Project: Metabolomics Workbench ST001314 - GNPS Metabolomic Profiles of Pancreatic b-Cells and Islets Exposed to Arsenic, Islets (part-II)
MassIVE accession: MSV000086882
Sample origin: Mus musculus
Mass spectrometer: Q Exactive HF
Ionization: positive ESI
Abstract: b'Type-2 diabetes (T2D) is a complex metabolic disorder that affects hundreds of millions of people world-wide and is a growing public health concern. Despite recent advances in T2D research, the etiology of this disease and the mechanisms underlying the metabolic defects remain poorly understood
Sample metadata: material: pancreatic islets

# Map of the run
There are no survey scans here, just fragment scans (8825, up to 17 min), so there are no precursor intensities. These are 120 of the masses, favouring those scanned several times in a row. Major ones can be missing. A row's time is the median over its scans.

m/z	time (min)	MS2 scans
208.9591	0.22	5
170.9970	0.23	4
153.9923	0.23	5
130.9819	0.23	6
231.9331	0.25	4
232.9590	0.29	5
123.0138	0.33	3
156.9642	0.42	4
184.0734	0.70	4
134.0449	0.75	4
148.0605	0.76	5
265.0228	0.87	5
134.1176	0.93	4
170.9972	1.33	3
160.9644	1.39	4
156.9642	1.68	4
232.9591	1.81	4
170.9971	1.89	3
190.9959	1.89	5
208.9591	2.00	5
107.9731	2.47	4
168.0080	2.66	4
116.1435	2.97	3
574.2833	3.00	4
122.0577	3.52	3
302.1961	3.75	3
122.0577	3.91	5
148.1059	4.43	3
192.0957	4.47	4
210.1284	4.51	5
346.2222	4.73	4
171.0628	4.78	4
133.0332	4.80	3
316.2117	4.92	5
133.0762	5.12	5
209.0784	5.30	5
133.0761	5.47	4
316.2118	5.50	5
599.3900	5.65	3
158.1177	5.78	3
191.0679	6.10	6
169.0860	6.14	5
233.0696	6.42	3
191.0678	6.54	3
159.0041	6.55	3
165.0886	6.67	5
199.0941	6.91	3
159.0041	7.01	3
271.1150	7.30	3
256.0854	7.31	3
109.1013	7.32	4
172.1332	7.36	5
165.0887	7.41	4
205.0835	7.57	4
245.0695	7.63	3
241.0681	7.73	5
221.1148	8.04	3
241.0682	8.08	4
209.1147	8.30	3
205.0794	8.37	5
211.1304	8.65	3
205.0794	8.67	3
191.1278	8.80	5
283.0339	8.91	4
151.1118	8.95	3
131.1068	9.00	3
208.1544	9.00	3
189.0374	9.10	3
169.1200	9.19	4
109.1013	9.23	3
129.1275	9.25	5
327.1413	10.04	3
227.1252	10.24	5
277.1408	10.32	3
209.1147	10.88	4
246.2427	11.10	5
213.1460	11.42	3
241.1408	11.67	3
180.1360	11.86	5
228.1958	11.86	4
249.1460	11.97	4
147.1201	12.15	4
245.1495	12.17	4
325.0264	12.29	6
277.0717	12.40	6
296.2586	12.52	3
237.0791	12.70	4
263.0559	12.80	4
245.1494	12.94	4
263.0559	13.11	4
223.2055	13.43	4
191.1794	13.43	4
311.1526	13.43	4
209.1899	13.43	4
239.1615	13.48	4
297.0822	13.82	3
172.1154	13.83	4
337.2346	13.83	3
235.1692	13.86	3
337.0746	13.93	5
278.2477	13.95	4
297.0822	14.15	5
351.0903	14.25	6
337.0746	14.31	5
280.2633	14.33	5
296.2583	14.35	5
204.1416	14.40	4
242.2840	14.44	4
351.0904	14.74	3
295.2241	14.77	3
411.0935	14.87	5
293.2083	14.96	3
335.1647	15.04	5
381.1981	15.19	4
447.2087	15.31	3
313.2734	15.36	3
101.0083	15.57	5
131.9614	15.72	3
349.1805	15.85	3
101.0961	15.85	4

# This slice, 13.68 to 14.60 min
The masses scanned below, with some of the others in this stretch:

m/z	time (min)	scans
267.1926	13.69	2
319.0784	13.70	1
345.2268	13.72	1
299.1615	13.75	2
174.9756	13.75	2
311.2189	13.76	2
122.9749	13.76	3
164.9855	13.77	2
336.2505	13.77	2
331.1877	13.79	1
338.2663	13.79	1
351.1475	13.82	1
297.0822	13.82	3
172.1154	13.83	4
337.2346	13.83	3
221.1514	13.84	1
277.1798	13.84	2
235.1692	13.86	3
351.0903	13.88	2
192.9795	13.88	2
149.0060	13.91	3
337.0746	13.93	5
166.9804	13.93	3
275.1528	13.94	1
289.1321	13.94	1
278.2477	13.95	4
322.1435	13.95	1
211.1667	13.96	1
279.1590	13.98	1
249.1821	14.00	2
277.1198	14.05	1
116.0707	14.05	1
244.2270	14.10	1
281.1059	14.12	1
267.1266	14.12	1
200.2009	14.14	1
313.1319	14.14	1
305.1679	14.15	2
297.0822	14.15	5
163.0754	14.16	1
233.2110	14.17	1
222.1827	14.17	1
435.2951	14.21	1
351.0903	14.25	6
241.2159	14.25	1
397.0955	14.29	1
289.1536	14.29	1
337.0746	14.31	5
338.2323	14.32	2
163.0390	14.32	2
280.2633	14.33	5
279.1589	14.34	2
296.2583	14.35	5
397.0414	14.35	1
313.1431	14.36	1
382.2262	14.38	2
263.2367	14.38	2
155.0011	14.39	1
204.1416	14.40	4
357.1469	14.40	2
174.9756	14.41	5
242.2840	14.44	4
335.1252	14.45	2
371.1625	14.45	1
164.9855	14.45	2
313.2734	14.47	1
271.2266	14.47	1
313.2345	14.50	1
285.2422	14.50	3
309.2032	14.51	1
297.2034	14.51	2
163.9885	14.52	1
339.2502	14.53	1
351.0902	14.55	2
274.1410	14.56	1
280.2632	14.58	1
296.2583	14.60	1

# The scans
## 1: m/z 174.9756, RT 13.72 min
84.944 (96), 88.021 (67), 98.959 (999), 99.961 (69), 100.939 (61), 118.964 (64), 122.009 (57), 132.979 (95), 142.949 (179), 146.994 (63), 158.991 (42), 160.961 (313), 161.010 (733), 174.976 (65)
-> Reads as inorganic or metal-containing ion.

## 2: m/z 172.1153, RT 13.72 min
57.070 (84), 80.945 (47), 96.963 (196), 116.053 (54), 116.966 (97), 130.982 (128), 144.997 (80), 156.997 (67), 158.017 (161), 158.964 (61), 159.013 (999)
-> The ion is C9H18NS+. Possibly formed in the source. Much of the strong signal is not assigned to this ion.

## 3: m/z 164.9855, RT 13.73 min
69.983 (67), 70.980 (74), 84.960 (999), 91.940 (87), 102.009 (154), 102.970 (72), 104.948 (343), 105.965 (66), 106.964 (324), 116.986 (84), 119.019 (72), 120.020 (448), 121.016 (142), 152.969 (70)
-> Reads as inorganic or metal-containing ion.

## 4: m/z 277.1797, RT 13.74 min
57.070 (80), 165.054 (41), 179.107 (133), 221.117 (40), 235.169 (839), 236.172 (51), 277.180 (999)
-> Likely formula C17H24O3 ([M+H]+, ion C17H25O3+).
Peak assignments: m/z 277.180 C17H25O3+ precursor; m/z 235.169 C15H23O2+ (C2H2O lost); m/z 221.117 C13H17O3+ (C4H8 lost); m/z 179.107 C11H15O2+ (C6H10O lost); m/z 165.054 C9H9O3+; m/z 57.070 C4H9+
Possible structures for C17H24O3 [M+H]+ (probability): (2,6-ditert-butyl-4-formylphenyl) acetate, CC(=O)Oc1c(C(C)(C)C)cc(C=O)cc1C(C)(C)C 10%; (3,6-ditert-butyl-2-formylphenyl) acetate, CC(=O)Oc1c(C(C)(C)C)ccc(C(C)(C)C)c1C=O 4%; C=C1C(C2C(CCC(C)=O)C2(C)C)=CCC1OC(C)=O 4%; not listed 82%

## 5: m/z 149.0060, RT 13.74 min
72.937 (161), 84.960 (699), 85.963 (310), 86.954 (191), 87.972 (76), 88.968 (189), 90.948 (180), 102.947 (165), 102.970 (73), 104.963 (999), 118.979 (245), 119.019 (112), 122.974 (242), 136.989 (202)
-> Reads as inorganic or metal-containing ion.

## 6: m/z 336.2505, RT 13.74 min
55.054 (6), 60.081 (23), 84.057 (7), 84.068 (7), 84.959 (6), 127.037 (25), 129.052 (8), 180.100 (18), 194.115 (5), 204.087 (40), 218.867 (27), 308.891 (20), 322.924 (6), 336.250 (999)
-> Best ion formula, uncertain: C18H35NNaO3+. This ion alone may not settle the call.

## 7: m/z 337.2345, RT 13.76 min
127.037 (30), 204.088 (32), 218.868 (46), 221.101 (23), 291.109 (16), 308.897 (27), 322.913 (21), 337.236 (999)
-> The ion is C18H34NaO4+. This scan alone may not settle the call.

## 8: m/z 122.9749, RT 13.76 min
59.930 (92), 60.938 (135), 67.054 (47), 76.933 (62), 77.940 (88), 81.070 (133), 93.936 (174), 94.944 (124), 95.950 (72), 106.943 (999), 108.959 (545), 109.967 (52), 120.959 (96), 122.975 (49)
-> Reads as inorganic or metal-containing ion.

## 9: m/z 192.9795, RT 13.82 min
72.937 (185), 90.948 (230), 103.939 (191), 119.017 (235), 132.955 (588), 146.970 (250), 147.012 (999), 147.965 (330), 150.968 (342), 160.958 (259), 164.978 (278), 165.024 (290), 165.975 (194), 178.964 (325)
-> Reads as inorganic or metal-containing ion.

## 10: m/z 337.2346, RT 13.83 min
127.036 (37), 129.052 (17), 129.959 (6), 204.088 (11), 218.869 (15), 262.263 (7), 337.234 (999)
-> Likely formula C18H34O4 ([M+Na]+, ion C18H34NaO4+). This scan alone may not settle the call.
Peak assignments: m/z 337.234 C18H34NaO4+ precursor; m/z 129.052 C4H10NaO3+; m/z 127.036 C4H8NaO3+
Possible structures for C18H34O4 [M+Na]+ (probability): Dibutyl sebacate, CCCCOC(=O)CCCCCCCCC(=O)OCCCC 24%; not listed 76%

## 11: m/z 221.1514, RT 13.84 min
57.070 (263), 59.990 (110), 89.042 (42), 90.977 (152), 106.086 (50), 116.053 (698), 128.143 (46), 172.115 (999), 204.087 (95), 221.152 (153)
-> No annotation.

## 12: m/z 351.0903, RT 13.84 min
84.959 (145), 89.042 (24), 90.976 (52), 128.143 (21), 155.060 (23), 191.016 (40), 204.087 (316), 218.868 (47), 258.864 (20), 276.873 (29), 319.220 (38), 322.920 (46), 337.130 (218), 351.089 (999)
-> Unknown.

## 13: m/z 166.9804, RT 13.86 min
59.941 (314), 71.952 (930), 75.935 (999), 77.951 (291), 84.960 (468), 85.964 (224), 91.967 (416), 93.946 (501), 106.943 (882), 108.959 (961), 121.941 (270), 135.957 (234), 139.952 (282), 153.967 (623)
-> Reads as inorganic or metal-containing ion.

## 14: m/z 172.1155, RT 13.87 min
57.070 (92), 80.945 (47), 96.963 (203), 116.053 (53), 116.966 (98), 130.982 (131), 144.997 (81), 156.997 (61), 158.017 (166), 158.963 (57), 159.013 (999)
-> The ion is C9H18NS+. Possibly formed in the source. Much of the strong signal is not assigned to this ion.

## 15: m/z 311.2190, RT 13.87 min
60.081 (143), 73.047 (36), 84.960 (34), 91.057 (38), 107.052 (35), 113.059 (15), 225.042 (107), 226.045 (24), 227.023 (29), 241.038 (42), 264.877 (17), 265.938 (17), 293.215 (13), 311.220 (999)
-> No confident match or formula.

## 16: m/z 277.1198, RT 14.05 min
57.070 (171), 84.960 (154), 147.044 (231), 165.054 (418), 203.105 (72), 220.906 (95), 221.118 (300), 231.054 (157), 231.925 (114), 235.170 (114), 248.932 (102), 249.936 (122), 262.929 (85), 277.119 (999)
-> No confident match or formula.

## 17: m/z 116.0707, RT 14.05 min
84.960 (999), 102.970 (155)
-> The ion is C5H10NO2+. Much of the strong signal is not assigned to this ion.

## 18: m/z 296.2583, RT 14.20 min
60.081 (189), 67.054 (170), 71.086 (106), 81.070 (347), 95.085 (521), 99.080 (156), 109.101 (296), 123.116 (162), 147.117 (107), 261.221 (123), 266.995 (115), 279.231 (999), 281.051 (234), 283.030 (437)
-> The ion is C18H34NO2+.
Peak assignments: m/z 279.231 C18H31O2+ (NH3 lost); m/z 261.221 C18H29O+ (H2O + NH3 lost); m/z 147.117 C11H15+; m/z 123.116 C9H15+; m/z 109.101 C8H13+; m/z 99.080 C6H11O+; m/z 95.085 C7H11+; m/z 81.070 C6H9+; m/z 71.086 C5H11+; m/z 67.054 C5H7+

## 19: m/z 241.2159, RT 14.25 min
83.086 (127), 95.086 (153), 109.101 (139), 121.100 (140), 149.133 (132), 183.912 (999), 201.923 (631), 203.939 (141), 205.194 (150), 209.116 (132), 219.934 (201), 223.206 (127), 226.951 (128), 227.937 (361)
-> Best ion formula, uncertain: C15H29O2+. Much of the strong signal is not assigned to this ion.

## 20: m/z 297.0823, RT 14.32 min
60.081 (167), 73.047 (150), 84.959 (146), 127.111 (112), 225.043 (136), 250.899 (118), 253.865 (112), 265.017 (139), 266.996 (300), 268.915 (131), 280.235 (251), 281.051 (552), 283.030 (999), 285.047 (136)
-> Unknown.

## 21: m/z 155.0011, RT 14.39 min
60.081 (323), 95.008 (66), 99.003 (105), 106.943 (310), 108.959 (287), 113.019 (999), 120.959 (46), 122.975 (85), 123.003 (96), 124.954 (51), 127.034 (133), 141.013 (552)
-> Precursor loses C2H6O to 108.959.

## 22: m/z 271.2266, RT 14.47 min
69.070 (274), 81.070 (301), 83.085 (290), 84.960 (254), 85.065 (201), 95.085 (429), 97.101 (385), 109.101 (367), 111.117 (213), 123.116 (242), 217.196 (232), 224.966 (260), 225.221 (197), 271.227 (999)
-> The ion is C16H31O3+.
Peak assignments: m/z 271.227 C16H31O3+ precursor; m/z 225.221 C15H29O+ (CH2O2 lost); m/z 217.196 C16H25+ (3 H2O lost); m/z 123.116 C9H15+; m/z 111.117 C8H15+; m/z 109.101 C8H13+; m/z 97.101 C7H13+; m/z 95.085 C7H11+; m/z 85.065 C5H9O+; m/z 83.085 C6H11+; m/z 81.070 C6H9+; m/z 69.070 C5H9+

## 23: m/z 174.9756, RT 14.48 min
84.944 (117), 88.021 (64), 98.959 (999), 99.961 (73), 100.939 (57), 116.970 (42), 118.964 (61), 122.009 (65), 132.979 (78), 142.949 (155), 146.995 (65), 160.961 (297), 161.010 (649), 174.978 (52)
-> Reads as inorganic or metal-containing ion.

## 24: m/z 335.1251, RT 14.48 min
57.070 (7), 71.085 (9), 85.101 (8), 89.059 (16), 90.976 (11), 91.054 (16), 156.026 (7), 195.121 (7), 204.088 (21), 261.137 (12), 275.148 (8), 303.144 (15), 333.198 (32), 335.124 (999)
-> The ion is C19H20NaO4+. This ion alone may not settle the call.

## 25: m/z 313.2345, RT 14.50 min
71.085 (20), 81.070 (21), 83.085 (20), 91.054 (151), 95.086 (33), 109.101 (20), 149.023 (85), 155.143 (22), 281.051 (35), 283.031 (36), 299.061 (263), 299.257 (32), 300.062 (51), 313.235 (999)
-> No annotation.

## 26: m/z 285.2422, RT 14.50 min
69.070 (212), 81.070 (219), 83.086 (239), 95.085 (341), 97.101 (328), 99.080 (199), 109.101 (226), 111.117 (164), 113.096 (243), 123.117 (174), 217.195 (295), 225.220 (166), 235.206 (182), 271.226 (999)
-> Likely formula C17H32O3 ([M+H]+, ion C17H33O3+).
Peak assignments: m/z 271.226 C16H31O3+ (CH2 lost); m/z 235.206 C16H27O+; m/z 225.220 C15H29O+ (C2H4O2 lost); m/z 217.195 C16H25+; m/z 123.117 C9H15+; m/z 113.096 C7H13O+; m/z 111.117 C8H15+; m/z 109.101 C8H13+; m/z 99.080 C6H11O+; m/z 97.101 C7H13+; m/z 95.085 C7H11+; m/z 83.086 C6H11+; m/z 81.070 C6H9+; m/z 69.070 C5H9+
Possible structures for C17H32O3 [M+H]+ (probability): methyl 12-oxohexadecanoate, CCCCC(=O)CCCCCCCCCCC(=O)OC 10%; methyl 11-oxohexadecanoate, CCCCCC(=O)CCCCCCCCCC(=O)OC 3%; not listed 87%

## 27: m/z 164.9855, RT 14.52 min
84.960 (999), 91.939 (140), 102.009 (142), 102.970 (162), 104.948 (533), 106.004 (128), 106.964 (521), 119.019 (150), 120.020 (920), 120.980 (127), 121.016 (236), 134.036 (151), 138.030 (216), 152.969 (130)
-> Reads as inorganic or metal-containing ion.

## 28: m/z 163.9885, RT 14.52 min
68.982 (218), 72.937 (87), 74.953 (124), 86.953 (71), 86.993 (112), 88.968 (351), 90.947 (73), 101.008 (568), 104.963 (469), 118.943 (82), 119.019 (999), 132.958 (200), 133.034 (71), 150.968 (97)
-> Reads as inorganic or metal-containing ion.

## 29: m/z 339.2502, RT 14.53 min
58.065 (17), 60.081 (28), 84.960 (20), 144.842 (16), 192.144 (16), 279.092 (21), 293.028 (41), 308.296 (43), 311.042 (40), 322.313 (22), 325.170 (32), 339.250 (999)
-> Best ion formula, uncertain: C18H36NaO4+. This ion alone may not settle the call.

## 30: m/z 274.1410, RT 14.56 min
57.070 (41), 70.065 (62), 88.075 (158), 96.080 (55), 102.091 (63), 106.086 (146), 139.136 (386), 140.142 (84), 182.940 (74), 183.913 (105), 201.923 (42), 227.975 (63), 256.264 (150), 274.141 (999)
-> Unknown.

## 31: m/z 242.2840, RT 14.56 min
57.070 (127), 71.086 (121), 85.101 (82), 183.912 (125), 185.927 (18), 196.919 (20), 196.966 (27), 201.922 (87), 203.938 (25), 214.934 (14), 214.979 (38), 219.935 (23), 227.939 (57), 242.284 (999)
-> Best ion formula, uncertain: C16H36N+.

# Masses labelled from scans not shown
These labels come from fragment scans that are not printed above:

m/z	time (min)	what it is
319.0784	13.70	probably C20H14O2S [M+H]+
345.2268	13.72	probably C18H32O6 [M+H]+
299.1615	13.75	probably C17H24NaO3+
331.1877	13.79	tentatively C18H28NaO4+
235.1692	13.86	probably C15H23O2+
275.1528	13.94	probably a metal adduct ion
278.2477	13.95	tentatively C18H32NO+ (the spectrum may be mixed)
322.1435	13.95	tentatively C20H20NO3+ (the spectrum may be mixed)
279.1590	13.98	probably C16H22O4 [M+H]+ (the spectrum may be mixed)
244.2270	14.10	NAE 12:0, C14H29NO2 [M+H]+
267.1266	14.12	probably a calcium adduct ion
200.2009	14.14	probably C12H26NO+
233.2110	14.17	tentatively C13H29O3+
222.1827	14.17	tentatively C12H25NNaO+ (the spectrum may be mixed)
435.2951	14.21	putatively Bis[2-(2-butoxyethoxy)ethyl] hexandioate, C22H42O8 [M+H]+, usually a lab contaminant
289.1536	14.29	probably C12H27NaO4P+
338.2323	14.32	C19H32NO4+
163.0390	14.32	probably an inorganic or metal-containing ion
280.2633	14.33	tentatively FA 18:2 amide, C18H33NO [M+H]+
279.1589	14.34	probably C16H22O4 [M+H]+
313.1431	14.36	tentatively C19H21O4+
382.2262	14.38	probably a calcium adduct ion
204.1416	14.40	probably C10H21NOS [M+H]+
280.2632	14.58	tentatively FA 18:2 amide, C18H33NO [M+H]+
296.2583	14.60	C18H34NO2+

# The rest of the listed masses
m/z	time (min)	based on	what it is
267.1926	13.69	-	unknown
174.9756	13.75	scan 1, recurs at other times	probably an inorganic or metal-containing ion (perhaps background, or a peak's tail)
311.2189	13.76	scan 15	unknown
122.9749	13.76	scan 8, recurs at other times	probably an inorganic or metal-containing ion (perhaps background, or a peak's tail)
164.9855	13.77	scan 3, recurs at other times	probably an inorganic or metal-containing ion (perhaps background, or a peak's tail)
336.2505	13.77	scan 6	tentatively C18H35NNaO3+
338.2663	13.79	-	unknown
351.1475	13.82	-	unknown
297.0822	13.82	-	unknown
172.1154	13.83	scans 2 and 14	probably C9H18NS+ (the spectrum may be mixed)
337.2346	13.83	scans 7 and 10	probably C18H34O4 [M+Na]+
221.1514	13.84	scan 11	unknown
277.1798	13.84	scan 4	probably C17H24O3 [M+H]+
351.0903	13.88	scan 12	unknown
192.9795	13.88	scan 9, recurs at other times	probably an inorganic or metal-containing ion (perhaps background, or a peak's tail)
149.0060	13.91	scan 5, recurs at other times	probably an inorganic or metal-containing ion (perhaps background, or a peak's tail)
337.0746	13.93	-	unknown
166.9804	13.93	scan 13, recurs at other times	probably an inorganic or metal-containing ion (perhaps background, or a peak's tail)
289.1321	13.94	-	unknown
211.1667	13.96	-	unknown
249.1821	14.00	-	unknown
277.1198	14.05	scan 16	unknown
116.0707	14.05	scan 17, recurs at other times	probably C5H10NO2+ (the spectrum may be mixed) (perhaps background, or a peak's tail)
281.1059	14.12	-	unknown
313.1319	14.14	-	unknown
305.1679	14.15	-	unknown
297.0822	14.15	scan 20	unknown
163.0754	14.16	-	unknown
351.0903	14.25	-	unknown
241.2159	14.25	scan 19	tentatively C15H29O2+ (the spectrum may be mixed)
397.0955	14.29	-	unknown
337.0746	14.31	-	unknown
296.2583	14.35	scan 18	C18H34NO2+
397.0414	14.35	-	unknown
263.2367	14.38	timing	probably [M+H-NH3]+ of the molecule that gives 280.2633 (tentatively FA 18:2 amide)
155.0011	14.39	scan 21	unknown
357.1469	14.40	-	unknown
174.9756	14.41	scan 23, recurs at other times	probably an inorganic or metal-containing ion (perhaps background, or a peak's tail)
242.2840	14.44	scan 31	tentatively C16H36N+
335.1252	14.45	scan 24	probably C19H20NaO4+
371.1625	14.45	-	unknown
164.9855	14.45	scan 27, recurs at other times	probably an inorganic or metal-containing ion (perhaps background, or a peak's tail)
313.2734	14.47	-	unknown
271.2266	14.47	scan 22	C16H31O3+
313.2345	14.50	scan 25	unknown
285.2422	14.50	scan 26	probably C17H32O3 [M+H]+
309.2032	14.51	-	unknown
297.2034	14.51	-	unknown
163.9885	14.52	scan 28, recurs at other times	probably an inorganic or metal-containing ion (perhaps background, or a peak's tail)
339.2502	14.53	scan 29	tentatively C18H36NaO4+
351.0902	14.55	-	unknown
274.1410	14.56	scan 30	unknown

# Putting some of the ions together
- At 14.33 min, 2 masses probably come from one molecule, tentatively FA 18:2 amide (C18H33NO): 280.2633 [M+H]+ and 263.2367 [M+H-NH3]+.